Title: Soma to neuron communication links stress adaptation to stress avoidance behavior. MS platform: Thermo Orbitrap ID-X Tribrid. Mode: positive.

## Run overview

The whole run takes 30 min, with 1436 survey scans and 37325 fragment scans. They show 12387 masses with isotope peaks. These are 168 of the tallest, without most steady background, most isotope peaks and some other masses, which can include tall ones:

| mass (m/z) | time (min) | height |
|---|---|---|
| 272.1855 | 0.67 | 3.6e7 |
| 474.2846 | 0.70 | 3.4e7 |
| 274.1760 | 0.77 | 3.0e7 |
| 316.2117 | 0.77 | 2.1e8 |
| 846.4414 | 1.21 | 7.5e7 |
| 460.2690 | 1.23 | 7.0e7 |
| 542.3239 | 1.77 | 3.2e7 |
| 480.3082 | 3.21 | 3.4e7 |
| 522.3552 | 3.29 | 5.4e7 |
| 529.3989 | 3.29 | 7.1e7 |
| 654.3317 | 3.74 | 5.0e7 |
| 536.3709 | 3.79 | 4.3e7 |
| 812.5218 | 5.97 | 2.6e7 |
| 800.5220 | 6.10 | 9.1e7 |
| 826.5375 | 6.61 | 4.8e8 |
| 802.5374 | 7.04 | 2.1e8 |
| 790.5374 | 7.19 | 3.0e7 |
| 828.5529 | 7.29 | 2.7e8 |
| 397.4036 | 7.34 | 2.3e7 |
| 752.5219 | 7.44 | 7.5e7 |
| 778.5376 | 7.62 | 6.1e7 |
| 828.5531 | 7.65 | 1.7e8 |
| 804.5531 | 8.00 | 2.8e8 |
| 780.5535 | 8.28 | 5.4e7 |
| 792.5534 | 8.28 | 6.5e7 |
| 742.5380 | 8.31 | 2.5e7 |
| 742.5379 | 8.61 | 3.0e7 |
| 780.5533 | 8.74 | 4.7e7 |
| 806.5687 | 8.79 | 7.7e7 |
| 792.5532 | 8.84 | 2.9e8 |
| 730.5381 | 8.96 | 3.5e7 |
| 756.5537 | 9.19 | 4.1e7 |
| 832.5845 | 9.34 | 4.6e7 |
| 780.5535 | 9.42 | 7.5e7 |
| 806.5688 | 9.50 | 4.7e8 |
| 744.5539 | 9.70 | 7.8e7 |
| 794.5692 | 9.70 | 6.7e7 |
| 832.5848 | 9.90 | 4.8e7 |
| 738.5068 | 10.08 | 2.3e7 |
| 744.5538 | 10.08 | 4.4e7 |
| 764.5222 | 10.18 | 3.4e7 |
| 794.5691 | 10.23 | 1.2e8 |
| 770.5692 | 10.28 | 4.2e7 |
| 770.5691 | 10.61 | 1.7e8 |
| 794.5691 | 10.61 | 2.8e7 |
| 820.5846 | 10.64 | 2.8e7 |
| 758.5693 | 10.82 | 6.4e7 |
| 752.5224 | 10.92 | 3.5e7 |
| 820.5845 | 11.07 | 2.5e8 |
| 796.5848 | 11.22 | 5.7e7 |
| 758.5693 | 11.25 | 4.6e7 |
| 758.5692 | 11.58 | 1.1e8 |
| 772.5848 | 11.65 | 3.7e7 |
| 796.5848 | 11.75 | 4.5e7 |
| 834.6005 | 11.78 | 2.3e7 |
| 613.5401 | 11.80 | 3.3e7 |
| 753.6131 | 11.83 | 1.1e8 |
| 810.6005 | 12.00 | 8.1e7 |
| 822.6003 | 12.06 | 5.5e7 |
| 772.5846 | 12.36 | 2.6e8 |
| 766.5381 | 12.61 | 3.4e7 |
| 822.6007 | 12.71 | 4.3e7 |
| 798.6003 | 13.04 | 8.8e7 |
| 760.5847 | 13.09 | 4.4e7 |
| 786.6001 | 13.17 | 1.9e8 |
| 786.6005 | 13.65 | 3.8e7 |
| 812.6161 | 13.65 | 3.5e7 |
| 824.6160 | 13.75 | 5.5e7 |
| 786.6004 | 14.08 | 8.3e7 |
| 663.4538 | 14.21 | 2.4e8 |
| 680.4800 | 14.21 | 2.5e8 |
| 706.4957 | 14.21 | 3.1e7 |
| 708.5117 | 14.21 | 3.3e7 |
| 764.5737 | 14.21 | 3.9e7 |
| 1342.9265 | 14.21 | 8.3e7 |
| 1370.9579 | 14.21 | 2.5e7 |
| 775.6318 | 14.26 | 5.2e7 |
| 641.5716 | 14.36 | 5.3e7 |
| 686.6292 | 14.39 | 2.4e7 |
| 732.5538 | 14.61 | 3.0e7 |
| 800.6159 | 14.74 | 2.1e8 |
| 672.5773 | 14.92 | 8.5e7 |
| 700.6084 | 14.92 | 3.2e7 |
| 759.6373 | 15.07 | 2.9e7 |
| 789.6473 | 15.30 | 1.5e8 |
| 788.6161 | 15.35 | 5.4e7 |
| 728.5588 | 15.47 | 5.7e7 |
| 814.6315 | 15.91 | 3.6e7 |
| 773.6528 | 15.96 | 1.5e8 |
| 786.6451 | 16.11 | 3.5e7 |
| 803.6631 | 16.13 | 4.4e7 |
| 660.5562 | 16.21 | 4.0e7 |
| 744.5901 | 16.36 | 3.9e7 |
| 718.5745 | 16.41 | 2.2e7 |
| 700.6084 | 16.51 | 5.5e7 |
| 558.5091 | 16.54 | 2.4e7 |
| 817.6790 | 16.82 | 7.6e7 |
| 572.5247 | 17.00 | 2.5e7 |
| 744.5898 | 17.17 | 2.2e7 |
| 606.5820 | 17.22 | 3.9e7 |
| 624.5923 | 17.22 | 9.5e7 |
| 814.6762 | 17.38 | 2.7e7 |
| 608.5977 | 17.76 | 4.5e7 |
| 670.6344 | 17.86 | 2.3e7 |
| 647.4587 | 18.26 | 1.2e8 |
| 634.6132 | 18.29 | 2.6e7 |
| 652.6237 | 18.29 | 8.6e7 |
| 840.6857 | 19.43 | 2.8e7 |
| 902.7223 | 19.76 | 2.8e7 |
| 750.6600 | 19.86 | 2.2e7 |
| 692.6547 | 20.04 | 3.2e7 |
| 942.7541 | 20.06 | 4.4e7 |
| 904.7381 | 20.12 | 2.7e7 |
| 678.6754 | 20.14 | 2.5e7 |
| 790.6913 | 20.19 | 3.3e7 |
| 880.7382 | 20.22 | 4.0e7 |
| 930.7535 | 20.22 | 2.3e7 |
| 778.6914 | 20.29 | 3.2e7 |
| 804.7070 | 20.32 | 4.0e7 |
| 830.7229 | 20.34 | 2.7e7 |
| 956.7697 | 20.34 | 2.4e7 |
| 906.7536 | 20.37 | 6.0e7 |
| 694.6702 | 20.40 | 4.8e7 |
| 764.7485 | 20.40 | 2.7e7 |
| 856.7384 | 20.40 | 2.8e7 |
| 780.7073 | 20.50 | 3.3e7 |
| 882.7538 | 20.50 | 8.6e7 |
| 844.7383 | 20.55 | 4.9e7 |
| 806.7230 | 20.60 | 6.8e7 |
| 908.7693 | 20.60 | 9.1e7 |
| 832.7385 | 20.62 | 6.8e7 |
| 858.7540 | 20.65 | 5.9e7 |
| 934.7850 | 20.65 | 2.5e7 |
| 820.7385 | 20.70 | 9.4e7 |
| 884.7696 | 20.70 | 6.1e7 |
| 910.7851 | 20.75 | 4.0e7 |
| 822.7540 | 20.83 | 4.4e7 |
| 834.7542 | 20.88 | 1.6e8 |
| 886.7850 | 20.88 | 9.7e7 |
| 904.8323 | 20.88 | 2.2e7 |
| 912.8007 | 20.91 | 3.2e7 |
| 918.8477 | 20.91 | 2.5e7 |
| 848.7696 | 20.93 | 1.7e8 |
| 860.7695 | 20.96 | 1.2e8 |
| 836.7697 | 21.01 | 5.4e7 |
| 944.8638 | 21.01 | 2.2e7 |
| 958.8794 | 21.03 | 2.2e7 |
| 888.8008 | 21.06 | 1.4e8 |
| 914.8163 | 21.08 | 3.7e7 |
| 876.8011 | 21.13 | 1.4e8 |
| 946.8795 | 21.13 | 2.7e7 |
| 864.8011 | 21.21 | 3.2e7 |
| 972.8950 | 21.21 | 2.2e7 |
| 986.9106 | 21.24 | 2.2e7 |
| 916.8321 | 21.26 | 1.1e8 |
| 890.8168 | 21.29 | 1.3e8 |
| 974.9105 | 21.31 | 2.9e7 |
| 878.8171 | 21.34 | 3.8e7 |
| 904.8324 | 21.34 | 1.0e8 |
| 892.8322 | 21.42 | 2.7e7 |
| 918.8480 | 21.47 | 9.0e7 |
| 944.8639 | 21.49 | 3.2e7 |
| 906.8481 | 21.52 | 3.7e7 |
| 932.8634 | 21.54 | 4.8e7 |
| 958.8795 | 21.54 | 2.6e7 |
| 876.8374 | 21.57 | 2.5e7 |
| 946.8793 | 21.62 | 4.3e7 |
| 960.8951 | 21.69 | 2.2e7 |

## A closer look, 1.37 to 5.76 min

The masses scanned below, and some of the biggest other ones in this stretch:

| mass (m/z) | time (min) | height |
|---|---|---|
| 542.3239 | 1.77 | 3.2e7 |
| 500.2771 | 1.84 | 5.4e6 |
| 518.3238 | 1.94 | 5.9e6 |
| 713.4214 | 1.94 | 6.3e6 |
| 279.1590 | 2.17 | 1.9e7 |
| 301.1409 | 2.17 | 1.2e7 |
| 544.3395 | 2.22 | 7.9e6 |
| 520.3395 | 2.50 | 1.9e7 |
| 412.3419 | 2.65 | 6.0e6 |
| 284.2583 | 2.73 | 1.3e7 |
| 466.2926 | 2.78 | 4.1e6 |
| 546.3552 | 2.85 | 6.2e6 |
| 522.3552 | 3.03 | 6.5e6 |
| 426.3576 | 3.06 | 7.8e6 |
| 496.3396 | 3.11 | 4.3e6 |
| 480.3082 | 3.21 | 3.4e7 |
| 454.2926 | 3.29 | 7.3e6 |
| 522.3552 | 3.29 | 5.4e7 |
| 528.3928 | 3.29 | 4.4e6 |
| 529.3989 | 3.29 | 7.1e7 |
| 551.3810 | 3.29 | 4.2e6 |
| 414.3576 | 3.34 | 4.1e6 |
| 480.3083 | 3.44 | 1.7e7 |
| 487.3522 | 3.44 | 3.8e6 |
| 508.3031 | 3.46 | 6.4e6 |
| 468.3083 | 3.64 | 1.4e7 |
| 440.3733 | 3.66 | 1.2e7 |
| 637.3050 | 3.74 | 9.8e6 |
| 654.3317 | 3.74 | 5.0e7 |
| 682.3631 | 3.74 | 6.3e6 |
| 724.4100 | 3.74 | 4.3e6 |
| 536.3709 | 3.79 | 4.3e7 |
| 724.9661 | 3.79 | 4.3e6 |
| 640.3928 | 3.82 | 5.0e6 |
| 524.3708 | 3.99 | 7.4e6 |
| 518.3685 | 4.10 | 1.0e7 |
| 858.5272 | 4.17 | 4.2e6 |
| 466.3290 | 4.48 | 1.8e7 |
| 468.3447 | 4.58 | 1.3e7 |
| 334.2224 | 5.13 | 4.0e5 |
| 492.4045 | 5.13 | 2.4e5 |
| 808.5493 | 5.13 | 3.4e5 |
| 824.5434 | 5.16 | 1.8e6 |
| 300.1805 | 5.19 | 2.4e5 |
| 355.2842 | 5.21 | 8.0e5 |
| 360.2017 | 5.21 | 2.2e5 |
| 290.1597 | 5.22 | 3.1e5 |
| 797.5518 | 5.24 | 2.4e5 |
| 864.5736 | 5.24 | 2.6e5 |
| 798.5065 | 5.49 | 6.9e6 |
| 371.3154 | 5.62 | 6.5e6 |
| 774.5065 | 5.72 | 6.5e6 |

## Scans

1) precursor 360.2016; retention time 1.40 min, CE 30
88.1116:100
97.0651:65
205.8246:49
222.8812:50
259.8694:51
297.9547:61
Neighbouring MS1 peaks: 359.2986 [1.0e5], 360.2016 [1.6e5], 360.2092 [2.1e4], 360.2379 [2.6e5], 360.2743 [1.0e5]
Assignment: Ion formula probably C17H30NO7+. This scan alone may not settle the call. Much of the strong signal is not assigned to this ion. The spectrum may be mixed.

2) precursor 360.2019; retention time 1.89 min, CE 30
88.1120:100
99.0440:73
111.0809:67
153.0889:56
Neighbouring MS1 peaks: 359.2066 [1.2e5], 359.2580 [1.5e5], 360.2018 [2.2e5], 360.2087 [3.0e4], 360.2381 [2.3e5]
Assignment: Ion formula probably C17H30NO7+. This ion alone may not settle the call. Estimated probability 0.56. The spectrum may be mixed.
Peak formulas, by exact mass:
- m/z 111.0809 C7H11O+
- m/z 99.0440 C5H7O2+
- m/z 88.1120 C5H14N+

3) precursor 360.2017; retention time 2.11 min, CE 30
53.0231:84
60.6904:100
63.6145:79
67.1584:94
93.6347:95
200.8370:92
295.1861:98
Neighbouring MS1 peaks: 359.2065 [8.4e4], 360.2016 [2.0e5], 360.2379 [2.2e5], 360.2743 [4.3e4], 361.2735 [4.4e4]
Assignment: Ion formula probably C17H30NO7+. This scan alone may not settle the call. Much of the strong signal is not assigned to this ion. The spectrum may be mixed.

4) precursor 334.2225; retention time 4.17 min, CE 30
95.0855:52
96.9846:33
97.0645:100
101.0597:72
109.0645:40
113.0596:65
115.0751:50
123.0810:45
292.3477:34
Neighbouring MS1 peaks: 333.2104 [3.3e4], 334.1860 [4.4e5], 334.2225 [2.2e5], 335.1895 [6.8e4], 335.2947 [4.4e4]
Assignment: Ion C16H32NO6+, likely [M+NH4]+ of C16H28O6; structure open. Estimated probability 0.72. The spectrum may be mixed.
Peak formulas, by exact mass:
- m/z 123.0810 C8H11O+
- m/z 115.0751 C6H11O2+
- m/z 113.0596 C6H9O2+
- m/z 109.0645 C7H9O+
- m/z 101.0597 C5H9O2+
- m/z 97.0645 C6H9O+
- m/z 95.0855 C7H11+

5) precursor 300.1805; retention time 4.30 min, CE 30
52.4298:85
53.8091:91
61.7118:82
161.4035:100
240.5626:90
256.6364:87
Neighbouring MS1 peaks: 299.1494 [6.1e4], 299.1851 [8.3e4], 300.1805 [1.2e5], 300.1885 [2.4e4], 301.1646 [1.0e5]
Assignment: Composition C15H26NO5+; not identified further. This scan alone may not settle the call. Much of the strong signal is not assigned to this ion.

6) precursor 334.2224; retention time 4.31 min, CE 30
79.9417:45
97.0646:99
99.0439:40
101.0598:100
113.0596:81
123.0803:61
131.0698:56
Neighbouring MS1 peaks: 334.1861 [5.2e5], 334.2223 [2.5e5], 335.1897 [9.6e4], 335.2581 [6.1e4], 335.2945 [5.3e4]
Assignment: Composition C16H32NO6+; not identified further. Estimated probability 0.95.
Peak formulas, by exact mass:
- m/z 131.0698 C6H11O3+
- m/z 123.0803 C8H11O+
- m/z 113.0596 C6H9O2+
- m/z 101.0598 C5H9O2+
- m/z 99.0439 C5H7O2+
- m/z 97.0646 C6H9O+

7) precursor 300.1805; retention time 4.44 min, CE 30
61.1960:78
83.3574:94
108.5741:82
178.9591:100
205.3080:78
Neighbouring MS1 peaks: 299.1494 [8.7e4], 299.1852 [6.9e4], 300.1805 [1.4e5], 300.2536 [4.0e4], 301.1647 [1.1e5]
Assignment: Ion formula probably C15H26NO5+. This scan alone may not settle the call. Much of the strong signal is not assigned to this ion.

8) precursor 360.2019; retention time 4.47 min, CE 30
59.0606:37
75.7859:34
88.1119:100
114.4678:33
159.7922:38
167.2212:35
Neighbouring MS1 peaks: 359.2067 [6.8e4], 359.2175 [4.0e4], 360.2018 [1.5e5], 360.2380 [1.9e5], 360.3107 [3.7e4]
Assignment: Ion formula probably C17H30NO7+. This ion alone may not settle the call. Much of the strong signal is not assigned to this ion. The spectrum may be mixed.

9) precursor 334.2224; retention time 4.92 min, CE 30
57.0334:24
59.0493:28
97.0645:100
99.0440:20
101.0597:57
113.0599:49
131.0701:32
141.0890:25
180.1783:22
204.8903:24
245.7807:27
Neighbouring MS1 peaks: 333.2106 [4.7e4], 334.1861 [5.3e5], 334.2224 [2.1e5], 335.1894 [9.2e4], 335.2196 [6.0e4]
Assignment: Composition C16H32NO6+; not identified further. Estimated probability 0.95.
Peak formulas, by exact mass:
- m/z 131.0701 C6H11O3+
- m/z 113.0599 C6H9O2+
- m/z 101.0597 C5H9O2+
- m/z 99.0440 C5H7O2+
- m/z 97.0645 C6H9O+
- m/z 59.0493 C3H7O+
- m/z 57.0334 C3H5O+

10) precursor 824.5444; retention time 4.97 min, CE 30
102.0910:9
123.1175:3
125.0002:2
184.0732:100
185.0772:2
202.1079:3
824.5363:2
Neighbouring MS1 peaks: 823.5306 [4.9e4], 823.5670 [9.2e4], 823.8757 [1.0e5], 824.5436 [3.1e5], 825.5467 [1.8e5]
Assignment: Composition C45H79NO10P+; not identified further. Estimated probability 1.00.
Peak formulas, by exact mass:
- m/z 824.5363 precursor
- m/z 184.0732 C5H15NO4P+
- m/z 102.0910 C5H12NO+

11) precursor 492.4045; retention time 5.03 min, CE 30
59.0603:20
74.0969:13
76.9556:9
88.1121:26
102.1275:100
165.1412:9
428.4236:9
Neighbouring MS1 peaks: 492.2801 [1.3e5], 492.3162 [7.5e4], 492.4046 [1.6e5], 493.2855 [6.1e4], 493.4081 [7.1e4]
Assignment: Ion formula probably C30H54NO4+. Estimated probability 0.80. The spectrum may be mixed.

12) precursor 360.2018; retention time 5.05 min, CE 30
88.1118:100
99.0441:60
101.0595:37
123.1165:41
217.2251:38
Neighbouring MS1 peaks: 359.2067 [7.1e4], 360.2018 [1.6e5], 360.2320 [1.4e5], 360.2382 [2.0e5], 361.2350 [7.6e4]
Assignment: Ion formula probably C17H30NO7+. This ion alone may not settle the call. Estimated probability 0.56. The spectrum may be mixed.
Peak formulas, by exact mass:
- m/z 123.1165 C9H15+
- m/z 101.0595 C5H9O2+
- m/z 99.0441 C5H7O2+
- m/z 88.1118 C5H14N+

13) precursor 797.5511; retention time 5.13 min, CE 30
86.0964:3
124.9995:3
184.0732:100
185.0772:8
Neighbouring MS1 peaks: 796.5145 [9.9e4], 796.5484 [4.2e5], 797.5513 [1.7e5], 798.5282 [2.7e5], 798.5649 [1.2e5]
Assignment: Tentatively the lipid PC 36:5;O (C44H78NO9P, [M+H]+). What was isolated is the M+1 isotope of that ion. Estimated probability 0.67.

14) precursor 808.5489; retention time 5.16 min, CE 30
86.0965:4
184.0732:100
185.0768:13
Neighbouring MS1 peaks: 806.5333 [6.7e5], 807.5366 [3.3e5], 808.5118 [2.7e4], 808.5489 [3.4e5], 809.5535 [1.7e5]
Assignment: Ion formula probably C45H79NO9P+.
Peak formulas, by exact mass:
- m/z 184.0732 C5H15NO4P+

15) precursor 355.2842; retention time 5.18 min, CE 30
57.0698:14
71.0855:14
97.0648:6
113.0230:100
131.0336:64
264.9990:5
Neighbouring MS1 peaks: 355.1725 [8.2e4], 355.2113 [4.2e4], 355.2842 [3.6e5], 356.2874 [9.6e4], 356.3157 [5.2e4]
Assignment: Ion C21H39O4+, likely [M+H]+ of C21H38O4; structure open. Estimated probability 0.98. Likely class: Fatty Acyls.
Peak formulas, by exact mass:
- m/z 131.0336 C5H7O4+
- m/z 113.0230 C5H5O3+
- m/z 97.0648 C6H9O+
- m/z 71.0855 C5H11+
- m/z 57.0698 C4H9+

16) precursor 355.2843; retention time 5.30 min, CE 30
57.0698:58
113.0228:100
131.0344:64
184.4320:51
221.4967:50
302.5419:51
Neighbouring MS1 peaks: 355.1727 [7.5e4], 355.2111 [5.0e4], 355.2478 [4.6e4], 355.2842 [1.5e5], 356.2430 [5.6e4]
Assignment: Ion C21H39O4+, likely [M+H]+ of C21H38O4; structure open. Estimated probability 0.97. Likely class: Fatty Acyls. The spectrum may be mixed.
Peak formulas, by exact mass:
- m/z 131.0344 C5H7O4+
- m/z 113.0228 C5H5O3+
- m/z 57.0698 C4H9+

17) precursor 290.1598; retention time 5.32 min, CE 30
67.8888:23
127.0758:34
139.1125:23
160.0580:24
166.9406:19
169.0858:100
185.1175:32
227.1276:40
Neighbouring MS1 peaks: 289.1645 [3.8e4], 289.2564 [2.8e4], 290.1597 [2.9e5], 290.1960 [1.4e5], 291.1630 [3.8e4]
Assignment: Ion C13H24NO6+, likely [M+NH4]+ of C13H20O6; structure open. Estimated probability 0.90.
Peak formulas, by exact mass:
- m/z 227.1276 C12H19O4+
- m/z 185.1175 C10H17O3+
- m/z 169.0858 C9H13O3+
- m/z 127.0758 C7H11O2+

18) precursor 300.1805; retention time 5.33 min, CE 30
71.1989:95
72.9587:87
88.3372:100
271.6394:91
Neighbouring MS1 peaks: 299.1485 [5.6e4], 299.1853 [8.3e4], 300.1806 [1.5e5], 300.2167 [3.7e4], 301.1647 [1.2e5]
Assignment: Ion formula probably C15H26NO5+. This scan alone may not settle the call. Much of the strong signal is not assigned to this ion.

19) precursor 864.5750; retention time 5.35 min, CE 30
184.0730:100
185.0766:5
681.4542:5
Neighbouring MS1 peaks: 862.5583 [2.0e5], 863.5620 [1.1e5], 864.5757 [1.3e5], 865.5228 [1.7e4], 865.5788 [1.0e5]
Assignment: [M+H]+ of C48H82NO10P; a weak lead is CCCCCC=CCC(O)C=CC=CCC=CCCCC(=O)OC(COC(=O)CCCCCCCCCCc1oc(CCC)c(C)c1C)COP(=O)([O-])OCC[N+](C)(C)C or something close to it. Estimated probability 0.51. Likely class: Glycerophospholipids.
Peak formulas, by exact mass:
- m/z 184.0730 C5H15NO4P+

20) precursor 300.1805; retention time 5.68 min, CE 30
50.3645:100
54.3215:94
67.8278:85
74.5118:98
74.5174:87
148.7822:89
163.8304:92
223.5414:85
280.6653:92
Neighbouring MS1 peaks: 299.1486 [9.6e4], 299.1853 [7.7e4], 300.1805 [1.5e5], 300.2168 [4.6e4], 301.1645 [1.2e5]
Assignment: Ion formula probably C15H26NO5+. This ion alone may not settle the call. Much of the strong signal is not assigned to this ion.

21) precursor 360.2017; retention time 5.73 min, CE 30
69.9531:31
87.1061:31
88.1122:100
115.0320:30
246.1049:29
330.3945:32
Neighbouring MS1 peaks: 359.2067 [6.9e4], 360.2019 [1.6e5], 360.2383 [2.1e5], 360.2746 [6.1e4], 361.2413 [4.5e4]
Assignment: Ion formula probably C17H30NO7+. This scan alone may not settle the call. Much of the strong signal is not assigned to this ion. The spectrum may be mixed.

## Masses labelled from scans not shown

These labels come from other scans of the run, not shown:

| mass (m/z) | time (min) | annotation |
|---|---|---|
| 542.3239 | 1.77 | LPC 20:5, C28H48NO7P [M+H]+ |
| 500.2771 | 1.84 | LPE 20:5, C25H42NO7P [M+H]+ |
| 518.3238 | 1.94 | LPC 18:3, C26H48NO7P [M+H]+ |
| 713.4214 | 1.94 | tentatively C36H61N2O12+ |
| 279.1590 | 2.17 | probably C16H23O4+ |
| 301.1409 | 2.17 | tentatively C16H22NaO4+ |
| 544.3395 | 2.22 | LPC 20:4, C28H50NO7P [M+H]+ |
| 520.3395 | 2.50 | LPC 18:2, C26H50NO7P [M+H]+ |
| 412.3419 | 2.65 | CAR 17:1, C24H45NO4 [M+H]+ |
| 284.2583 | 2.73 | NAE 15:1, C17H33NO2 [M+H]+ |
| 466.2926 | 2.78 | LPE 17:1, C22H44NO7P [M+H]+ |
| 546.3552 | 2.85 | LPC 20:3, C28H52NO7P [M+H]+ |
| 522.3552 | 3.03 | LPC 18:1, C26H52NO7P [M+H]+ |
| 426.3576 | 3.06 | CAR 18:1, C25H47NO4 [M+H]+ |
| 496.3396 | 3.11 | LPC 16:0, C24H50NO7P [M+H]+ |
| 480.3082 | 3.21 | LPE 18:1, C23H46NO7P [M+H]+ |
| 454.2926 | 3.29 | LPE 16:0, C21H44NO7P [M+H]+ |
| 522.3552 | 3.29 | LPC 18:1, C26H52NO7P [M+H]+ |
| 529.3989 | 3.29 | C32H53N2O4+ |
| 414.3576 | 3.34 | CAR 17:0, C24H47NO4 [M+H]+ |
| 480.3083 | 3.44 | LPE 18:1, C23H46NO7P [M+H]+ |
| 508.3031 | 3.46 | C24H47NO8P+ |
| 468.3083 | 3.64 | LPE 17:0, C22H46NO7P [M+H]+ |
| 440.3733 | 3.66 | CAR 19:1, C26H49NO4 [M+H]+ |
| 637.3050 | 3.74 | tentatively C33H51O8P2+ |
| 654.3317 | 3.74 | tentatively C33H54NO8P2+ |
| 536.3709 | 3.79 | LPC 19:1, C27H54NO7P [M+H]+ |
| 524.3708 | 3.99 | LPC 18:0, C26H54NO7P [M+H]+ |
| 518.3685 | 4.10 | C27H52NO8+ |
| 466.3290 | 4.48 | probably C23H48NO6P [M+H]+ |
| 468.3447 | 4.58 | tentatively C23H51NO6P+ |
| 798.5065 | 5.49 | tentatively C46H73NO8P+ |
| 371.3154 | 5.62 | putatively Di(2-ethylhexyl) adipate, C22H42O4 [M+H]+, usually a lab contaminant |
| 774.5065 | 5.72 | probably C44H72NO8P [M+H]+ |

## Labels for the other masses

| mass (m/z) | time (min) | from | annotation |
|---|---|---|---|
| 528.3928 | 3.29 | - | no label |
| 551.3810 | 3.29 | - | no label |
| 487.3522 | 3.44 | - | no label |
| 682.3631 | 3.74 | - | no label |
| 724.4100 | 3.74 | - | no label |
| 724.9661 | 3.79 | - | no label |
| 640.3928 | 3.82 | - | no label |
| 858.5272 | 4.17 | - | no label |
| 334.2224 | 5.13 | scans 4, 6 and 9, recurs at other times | probably C16H28O6 [M+NH4]+ (the spectrum may be mixed) (perhaps background, or a peak's tail) |
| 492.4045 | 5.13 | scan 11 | tentatively C30H54NO4+ (the spectrum may be mixed) |
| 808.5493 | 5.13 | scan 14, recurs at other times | tentatively C45H79NO9P+ (perhaps background, or a peak's tail) |
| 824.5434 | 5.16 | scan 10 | C45H79NO10P+ |
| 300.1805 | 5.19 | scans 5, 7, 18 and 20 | probably C15H26NO5+ (the spectrum may be mixed) |
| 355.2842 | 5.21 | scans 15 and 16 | probably C21H38O4 [M+H]+ |
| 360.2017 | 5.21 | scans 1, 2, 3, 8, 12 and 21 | tentatively C17H30NO7+ (the spectrum may be mixed) |
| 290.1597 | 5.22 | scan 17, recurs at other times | probably C13H20O6 [M+NH4]+ (perhaps background, or a peak's tail) |
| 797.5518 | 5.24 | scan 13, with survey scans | probably an isotope peak of 796.5486 |
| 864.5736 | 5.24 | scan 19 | tentatively CCCCCC=CCC(O)C=CC=CCC=CCCCC(=O)OC(COC(=O)CCCCCCCCCCc1oc(CCC)c(C)c1C)COP(=O)([O-])OCC[N+](C)(C)C or an isomer, C48H82NO10P [M+H]+ |